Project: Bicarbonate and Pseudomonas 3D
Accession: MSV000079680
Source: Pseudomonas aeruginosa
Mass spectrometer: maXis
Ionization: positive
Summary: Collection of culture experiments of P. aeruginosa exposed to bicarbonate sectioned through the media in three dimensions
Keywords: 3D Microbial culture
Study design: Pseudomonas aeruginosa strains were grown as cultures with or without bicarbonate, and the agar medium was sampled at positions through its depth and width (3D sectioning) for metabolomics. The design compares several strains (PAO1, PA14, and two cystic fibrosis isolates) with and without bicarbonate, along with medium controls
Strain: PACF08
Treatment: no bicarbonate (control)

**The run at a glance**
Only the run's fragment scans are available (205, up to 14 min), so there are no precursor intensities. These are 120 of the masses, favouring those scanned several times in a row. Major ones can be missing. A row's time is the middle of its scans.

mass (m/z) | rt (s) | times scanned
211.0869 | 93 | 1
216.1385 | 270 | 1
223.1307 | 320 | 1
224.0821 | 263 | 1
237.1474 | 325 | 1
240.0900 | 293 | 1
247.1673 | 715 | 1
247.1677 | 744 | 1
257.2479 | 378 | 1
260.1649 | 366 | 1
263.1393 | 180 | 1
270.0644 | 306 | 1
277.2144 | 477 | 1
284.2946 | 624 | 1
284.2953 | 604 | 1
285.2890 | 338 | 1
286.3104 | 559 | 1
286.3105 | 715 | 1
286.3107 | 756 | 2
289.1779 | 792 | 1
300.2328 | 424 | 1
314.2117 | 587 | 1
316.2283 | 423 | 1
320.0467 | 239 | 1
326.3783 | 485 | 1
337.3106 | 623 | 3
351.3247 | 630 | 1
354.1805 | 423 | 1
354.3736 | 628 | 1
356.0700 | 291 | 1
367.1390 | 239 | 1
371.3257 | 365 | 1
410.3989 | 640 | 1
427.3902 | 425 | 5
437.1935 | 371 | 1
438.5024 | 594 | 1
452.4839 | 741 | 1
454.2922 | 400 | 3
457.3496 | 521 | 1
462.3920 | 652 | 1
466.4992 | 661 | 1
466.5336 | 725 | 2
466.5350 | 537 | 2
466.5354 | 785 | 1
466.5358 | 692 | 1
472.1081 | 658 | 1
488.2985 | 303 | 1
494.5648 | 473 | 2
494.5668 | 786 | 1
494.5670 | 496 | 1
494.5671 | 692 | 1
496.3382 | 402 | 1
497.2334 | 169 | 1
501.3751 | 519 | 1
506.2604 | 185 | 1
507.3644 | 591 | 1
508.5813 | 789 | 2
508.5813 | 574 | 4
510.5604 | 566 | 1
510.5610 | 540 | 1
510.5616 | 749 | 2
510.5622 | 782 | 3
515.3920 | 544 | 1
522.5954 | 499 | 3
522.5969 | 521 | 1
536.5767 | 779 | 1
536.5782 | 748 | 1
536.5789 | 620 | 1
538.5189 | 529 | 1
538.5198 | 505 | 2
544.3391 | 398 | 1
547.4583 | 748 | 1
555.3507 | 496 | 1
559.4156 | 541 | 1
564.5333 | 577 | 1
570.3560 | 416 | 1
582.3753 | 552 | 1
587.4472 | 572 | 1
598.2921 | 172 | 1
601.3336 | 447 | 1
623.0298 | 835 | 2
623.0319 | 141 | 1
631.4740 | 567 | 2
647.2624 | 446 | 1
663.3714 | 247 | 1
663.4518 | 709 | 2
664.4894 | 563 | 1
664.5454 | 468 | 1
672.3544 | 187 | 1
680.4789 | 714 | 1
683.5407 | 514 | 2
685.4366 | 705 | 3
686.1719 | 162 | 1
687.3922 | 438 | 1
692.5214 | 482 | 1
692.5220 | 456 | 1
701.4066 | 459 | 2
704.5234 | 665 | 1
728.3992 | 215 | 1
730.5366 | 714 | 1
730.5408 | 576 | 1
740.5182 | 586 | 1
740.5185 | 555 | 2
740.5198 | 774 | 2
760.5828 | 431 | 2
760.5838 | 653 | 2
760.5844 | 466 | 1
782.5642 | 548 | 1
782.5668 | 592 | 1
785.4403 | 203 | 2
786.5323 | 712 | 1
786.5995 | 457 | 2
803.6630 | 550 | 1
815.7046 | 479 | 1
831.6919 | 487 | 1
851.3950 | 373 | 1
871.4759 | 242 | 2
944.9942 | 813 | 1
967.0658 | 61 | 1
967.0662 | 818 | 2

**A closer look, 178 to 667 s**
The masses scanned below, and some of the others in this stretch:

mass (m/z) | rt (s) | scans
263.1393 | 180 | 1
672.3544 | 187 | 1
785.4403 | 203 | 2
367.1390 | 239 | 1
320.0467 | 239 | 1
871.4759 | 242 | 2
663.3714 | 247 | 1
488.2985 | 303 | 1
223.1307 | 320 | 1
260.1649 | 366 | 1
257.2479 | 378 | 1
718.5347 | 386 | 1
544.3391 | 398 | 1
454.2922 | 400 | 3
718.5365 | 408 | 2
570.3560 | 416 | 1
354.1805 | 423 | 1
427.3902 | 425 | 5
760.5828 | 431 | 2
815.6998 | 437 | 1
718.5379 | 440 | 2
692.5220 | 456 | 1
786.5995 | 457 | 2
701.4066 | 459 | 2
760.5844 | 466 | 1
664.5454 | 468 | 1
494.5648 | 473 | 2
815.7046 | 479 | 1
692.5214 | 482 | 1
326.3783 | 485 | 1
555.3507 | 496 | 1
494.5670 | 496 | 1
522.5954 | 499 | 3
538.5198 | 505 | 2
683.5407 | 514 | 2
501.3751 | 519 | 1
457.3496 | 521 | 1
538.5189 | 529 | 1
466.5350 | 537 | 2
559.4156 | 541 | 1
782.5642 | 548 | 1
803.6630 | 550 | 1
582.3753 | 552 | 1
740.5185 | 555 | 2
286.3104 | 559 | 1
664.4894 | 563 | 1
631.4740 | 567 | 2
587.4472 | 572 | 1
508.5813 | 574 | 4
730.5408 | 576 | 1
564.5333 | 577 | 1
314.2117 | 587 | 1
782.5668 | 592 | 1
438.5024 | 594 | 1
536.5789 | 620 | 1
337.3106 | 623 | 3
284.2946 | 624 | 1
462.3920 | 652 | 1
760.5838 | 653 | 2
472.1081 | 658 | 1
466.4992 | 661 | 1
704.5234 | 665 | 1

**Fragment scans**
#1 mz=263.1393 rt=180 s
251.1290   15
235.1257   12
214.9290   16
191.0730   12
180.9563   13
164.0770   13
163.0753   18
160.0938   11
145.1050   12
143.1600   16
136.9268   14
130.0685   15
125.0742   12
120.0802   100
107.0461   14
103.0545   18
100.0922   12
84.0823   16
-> Likely formula C14H18N2O3 ([M+H]+, ion C14H19N2O3+). Much of the strong signal is not assigned to this ion.

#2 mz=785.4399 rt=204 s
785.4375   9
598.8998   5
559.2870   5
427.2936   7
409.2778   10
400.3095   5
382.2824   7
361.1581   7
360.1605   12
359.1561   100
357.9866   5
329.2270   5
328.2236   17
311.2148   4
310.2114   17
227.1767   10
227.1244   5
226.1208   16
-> Likely formula C35H60N8O12 ([M+H]+, ion C35H61N8O12+). Class: Polypeptides.
Peak assignments: m/z 785.4375 C35H61N8O12+ precursor; m/z 400.3095 C23H38N5O+; m/z 310.2114 C16H28N3O3+; m/z 227.1767 C12H23N2O2+

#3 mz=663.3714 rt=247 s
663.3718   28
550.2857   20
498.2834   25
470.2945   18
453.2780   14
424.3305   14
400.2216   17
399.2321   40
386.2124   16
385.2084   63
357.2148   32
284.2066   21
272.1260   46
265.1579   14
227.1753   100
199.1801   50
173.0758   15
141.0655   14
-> Likely formula C32H50N6O9 ([M+H]+, ion C32H51N6O9+). A better scan would help confirm this.
Peak assignments: m/z 663.3718 C32H51N6O9+ precursor; m/z 550.2857 C26H40N5O8+ (C6H11NO lost); m/z 470.2945 C22H40N5O6+ (C10H11NO3 lost); m/z 385.2084 C17H29N4O6+; m/z 284.2066 C13H26N5O2+; m/z 265.1579 C19H21O+; m/z 227.1753 C12H23N2O2+; m/z 199.1801 C11H23N2O+; m/z 141.0655 C6H9N2O2+

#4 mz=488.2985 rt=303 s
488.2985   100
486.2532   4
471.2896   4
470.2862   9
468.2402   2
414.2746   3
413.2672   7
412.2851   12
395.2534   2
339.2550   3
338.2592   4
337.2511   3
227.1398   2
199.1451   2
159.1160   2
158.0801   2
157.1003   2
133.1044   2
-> glycocholic acid, CC(CCC(=O)NCC(=O)O)C1CCC2C3C(O)CC4CC(O)CCC4(C)C3CC(O)C12C or a close isomer (C26H43NO6, [M+Na]+). Class: Steroids and steroid derivatives.
Possible structures for C26H43NO6 [M+Na]+ (probability): 45% glycocholic acid, CC(CCC(=O)NCC(=O)O)C1CCC2C3C(O)CC4CC(O)CCC4(C)C3CC(O)C12C; 7% CC(CCC(=O)NCC(=O)O)C1CCC2C3(O)CCC4CC(O)CCC4(C)C3CC(O)C12C; 48% other
Peak assignments: m/z 488.2985 C26H43NNaO6+ precursor; m/z 470.2862 C26H41NNaO5+ (H2O lost); m/z 412.2851 C26H38NO3+; m/z 395.2534 C24H36NaO3+ (C2H7NO3 lost); m/z 227.1398 C14H20NaO+; m/z 159.1160 C12H15+; m/z 158.0801 C7H12NO3+; m/z 157.1003 C12H13+

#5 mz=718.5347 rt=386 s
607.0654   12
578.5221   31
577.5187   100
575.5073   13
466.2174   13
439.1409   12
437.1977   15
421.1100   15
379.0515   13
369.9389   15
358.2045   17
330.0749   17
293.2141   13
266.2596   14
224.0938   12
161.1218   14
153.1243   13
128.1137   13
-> PE 34:1, C39H76NO8P, [M+H]+; phosphatidylethanolamine by its class-specific fragments.
Peak assignments: m/z 577.5187 C37H69O4+ (C2H8NO4P lost); m/z 293.2141 C21H27N+•

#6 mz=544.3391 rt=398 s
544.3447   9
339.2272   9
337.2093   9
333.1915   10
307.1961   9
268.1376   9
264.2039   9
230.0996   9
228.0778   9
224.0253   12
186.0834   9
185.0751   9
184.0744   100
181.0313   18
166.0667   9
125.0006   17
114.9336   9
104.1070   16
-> lysophosphatidylcholine; LPC 20:4; C28H50NO7P; [M+H]+.
Peak assignments: m/z 544.3447 C28H51NO7P+ precursor; m/z 339.2272 C16H36O5P+; m/z 228.0778 C10H15NO3P+; m/z 125.0006 C2H6O4P+; m/z 104.1070 C5H14NO+

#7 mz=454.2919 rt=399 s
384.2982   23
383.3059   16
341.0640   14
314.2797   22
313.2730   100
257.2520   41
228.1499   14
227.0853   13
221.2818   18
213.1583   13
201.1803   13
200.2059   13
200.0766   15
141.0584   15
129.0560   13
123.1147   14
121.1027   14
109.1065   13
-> [M+H]+ of LPE 16:0, C21H44NO7P (rule-based lipid annotation).
Peak assignments: m/z 313.2730 C19H37O3+ (C2H8NO4P lost); m/z 129.0560 C9H7N+•

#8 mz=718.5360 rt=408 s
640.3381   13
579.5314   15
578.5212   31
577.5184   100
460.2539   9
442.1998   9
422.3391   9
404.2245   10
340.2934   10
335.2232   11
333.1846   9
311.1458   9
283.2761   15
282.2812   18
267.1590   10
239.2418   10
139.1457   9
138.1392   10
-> Fragments are those of a phosphatidylethanolamine. Mass fits PE 34:1, C39H76NO8P, as [M+H]+. Only the total of carbons and double bonds is known.
Peak assignments: m/z 579.5314 C37H71O4+ (C2H6NO4P lost); m/z 577.5184 C37H69O4+ (C2H8NO4P lost); m/z 422.3391 C22H49NO4P+; m/z 267.1590 C15H23O4+

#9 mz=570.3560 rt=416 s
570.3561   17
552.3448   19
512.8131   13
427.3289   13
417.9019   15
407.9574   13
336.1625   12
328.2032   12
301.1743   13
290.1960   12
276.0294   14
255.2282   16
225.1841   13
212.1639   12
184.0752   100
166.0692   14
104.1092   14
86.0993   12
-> A weak lead: LPC 22:5, C30H52NO7P, [M+H]+.
Peak assignments: m/z 570.3561 C30H53NO7P+ precursor; m/z 552.3448 C30H51NO6P+ (H2O lost); m/z 328.2032 C17H31NO3P+; m/z 225.1841 C14H25O2+; m/z 212.1639 C12H22NO2+; m/z 184.0752 C12H10NO+

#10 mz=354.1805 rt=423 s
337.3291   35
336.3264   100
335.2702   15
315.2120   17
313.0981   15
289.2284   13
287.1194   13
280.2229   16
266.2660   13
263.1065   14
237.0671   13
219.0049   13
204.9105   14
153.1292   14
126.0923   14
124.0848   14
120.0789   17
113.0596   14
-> By mass alone: 126.0923 C7H12NO+.

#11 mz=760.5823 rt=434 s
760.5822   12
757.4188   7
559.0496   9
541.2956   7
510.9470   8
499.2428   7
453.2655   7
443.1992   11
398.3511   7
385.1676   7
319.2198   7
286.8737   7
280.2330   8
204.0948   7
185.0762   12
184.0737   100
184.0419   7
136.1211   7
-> [M+H]+ of PC 34:1, C42H82NO8P (rule-based lipid annotation).
Peak assignments: m/z 760.5822 C42H83NO8P+ precursor; m/z 184.0737 C5H15NO4P+

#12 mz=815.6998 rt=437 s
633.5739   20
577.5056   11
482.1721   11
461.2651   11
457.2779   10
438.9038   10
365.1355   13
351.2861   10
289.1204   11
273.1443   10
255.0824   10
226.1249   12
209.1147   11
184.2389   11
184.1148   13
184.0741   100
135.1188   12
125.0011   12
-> Level 3: SM 42:1;O2 | C47H95N2O6P | [M+H]+.
Peak assignments: m/z 577.5056 C32H70N2O4P+

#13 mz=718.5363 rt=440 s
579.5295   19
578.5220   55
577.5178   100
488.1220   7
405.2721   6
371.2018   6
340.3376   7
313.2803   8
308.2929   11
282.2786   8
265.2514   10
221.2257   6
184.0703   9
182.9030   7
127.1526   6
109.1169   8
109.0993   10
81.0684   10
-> Ion formula C39H77NO8P+; adduct and structure open. Class: Glycerophospholipids.
Peak assignments: m/z 578.5220 C33H73NO4P+ (C6H4O4 lost); m/z 577.5178 C37H69O4+ (C2H8NO4P lost); m/z 308.2929 C20H38NO+; m/z 282.2786 C18H36NO+; m/z 265.2514 C18H33O+; m/z 221.2257 C16H29+

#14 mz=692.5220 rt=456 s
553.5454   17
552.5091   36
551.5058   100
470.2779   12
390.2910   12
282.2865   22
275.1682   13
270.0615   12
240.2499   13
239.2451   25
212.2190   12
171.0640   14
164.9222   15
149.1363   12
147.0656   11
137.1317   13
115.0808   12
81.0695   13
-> Tentative composition C37H75NO8P+. Class: Glycerophospholipids.
Peak assignments: m/z 551.5058 C35H67O4+ (C2H8NO4P lost); m/z 275.1682 C20H21N+•; m/z 171.0640 C8H11O4+; m/z 147.0656 C6H11O4+; m/z 137.1317 C10H17+; m/z 81.0695 C6H9+

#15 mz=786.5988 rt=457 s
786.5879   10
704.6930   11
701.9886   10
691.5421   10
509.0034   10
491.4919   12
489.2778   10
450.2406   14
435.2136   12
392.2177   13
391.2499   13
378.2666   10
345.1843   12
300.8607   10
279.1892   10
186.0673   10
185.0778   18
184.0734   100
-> phosphatidylcholine; PC 36:2; C44H84NO8P; [M+H]+.
Peak assignments: m/z 691.5421 C42H76O5P+; m/z 435.2136 C20H36O8P+; m/z 392.2177 C18H35NO6P+; m/z 184.0734 C5H15NO4P+

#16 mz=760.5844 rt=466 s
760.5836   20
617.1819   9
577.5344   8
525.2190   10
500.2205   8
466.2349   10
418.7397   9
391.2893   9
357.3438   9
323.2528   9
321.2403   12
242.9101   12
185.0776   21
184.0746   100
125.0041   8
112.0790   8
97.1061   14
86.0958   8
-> PC 34:1, C42H82NO8P, [M+H]+; phosphatidylcholine by its class-specific fragments.
Peak assignments: m/z 760.5836 C42H83NO8P+ precursor; m/z 321.2403 C20H33O3+; m/z 86.0958 C5H12N+

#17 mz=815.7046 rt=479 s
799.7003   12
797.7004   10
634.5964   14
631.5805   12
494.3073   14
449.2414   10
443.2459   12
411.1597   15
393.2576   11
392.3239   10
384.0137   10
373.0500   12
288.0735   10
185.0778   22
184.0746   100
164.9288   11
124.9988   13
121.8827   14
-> Fragments are those of a sphingomyelin. Mass fits SM 42:1;O2, C47H95N2O6P, as [M+H]+.
Peak assignments: m/z 631.5805 C38H80O4P+ (C9H16N2O2 lost); m/z 184.0746 C12H10NO+

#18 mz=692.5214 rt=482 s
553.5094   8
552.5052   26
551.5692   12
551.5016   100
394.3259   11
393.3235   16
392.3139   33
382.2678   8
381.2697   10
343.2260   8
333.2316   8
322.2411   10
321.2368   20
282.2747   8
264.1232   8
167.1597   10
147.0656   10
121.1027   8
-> Level 3: PE 32:0 | C37H74NO8P | [M+H]+.
Peak assignments: m/z 551.5016 C35H67O4+ (C2H8NO4P lost); m/z 264.1232 C14H18NO4+; m/z 147.0656 C6H11O4+

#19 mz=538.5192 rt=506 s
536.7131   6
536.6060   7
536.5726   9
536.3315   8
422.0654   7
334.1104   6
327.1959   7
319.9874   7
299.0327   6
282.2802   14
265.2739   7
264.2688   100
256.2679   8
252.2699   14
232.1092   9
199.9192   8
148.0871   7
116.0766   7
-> The fragments point to ceramide: Cer 18:1;O2/16:0, C34H67NO3, [M+H]+.
Peak assignments: m/z 282.2802 C18H36NO+; m/z 264.2688 C18H34N+; m/z 252.2699 C17H34N+

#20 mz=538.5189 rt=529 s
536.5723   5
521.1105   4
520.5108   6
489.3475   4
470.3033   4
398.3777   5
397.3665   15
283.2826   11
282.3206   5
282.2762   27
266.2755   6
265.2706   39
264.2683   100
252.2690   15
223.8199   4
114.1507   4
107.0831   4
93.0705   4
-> Cer 18:1;O2/16:0, C34H67NO3, [M+H]+; ceramide by its class-specific fragments.
Peak assignments: m/z 520.5108 C34H66NO2+ (H2O lost); m/z 397.3665 C25H49O3+ (C9H19N lost); m/z 264.2683 C18H34N+; m/z 252.2690 C17H34N+; m/z 93.0705 C7H9+

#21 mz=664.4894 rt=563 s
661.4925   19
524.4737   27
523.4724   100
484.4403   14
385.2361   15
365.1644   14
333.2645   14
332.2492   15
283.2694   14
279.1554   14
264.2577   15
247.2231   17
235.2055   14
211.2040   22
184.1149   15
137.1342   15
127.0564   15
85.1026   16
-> Level 3: PE 30:0 | C35H70NO8P | [M+H]+.
Peak assignments: m/z 523.4724 C33H63O4+ (C2H8NO4P lost); m/z 385.2361 C17H38O7P+; m/z 333.2645 C18H37O5+; m/z 235.2055 C16H27O+; m/z 211.2040 C14H27O+

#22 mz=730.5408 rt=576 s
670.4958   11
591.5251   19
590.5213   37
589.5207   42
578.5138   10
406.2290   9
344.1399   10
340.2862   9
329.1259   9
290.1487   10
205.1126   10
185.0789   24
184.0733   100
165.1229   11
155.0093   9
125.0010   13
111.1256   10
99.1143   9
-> Tentative composition C40H77NO8P+. Class: Glycerophospholipids.
Peak assignments: m/z 670.4958 C38H71O7P+•; m/z 589.5207 C38H69O4+ (C2H8NO4P lost); m/z 578.5138 C36H68NO4+ (C4H9O4P lost); m/z 344.1399 C19H23NO3P+; m/z 340.2862 C20H38NO3+; m/z 290.1487 C17H22O4+•; m/z 184.0733 C5H15NO4P+; m/z 155.0093 C3H8O5P+

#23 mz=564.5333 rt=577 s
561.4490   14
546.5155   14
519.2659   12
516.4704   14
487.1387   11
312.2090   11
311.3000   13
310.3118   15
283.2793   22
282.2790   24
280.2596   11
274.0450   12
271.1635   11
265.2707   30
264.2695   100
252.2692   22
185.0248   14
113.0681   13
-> Fragments are those of a ceramide. Mass fits Cer 18:1;O2/18:1, C36H69NO3, as [M+H]+.
Peak assignments: m/z 310.3118 C20H40NO+; m/z 282.2790 C18H36NO+; m/z 264.2695 C18H34N+; m/z 252.2692 C17H34N+

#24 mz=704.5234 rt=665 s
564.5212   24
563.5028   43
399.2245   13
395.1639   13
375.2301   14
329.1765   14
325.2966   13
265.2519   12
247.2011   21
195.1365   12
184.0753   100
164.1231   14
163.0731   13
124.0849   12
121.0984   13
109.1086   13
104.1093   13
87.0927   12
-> Tentative composition C38H75NO8P+. Class: Glycerophospholipids.
Peak assignments: m/z 563.5028 C36H67O4+ (C2H8NO4P lost); m/z 265.2519 C18H33O+; m/z 195.1365 C12H19O2+; m/z 184.0753 C12H10NO+

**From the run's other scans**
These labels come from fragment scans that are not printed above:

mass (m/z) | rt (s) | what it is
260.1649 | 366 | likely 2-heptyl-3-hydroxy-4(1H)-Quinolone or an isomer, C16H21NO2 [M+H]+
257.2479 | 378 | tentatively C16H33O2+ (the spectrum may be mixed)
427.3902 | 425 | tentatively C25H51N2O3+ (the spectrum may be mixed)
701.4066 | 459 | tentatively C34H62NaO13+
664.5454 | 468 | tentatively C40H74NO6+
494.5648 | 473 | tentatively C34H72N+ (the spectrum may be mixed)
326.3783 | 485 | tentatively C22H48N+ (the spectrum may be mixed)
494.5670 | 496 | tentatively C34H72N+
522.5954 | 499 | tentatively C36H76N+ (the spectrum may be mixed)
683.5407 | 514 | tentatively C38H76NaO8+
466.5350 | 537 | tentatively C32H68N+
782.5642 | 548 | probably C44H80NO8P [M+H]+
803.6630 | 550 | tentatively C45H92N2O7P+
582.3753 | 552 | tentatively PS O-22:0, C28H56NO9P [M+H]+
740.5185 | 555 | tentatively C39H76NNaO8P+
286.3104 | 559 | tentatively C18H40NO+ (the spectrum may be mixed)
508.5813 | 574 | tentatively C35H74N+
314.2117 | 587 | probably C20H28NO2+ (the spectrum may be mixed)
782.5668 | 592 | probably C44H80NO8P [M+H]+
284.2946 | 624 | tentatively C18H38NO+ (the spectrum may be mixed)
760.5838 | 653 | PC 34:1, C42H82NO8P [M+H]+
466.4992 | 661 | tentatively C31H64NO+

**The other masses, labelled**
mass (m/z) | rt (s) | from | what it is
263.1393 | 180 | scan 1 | probably C14H18N2O3 [M+H]+ (the spectrum may be mixed)
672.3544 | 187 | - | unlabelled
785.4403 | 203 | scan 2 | probably C35H60N8O12 [M+H]+
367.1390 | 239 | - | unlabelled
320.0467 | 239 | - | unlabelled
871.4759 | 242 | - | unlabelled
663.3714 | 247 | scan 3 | probably C32H50N6O9 [M+H]+
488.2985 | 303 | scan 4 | glycocholic acid or an isomer, C26H43NO6 [M+Na]+
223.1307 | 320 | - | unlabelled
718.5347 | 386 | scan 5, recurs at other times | PE 34:1, C39H76NO8P [M+H]+ (perhaps background, or a peak's tail)
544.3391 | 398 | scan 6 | LPC 20:4, C28H50NO7P [M+H]+
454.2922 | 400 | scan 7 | LPE 16:0, C21H44NO7P [M+H]+
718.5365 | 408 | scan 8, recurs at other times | PE 34:1, C39H76NO8P [M+H]+ (perhaps background, or a peak's tail)
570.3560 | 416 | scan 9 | tentatively LPC 22:5, C30H52NO7P [M+H]+
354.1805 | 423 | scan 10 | unlabelled
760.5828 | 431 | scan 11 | PC 34:1, C42H82NO8P [M+H]+
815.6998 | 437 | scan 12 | SM 42:1;O2, C47H95N2O6P [M+H]+
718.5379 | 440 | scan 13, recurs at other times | C39H77NO8P+ (perhaps background, or a peak's tail)
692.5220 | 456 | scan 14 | tentatively C37H75NO8P+
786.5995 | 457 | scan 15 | PC 36:2, C44H84NO8P [M+H]+
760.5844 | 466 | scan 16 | PC 34:1, C42H82NO8P [M+H]+
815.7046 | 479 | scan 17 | SM 42:1;O2, C47H95N2O6P [M+H]+
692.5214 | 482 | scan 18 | PE 32:0, C37H74NO8P [M+H]+
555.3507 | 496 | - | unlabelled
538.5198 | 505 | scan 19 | Cer 18:1;O2/16:0, C34H67NO3 [M+H]+
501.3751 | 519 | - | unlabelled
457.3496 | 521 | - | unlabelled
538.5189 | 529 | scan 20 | Cer 18:1;O2/16:0, C34H67NO3 [M+H]+
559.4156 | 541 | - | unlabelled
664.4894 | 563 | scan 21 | PE 30:0, C35H70NO8P [M+H]+
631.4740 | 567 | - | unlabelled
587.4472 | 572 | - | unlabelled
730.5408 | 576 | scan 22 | tentatively C40H77NO8P+
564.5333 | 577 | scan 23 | Cer 18:1;O2/18:1, C36H69NO3 [M+H]+
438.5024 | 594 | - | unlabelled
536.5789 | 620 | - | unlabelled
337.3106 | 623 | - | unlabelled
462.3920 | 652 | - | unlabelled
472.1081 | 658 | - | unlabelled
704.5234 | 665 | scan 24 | tentatively C38H75NO8P+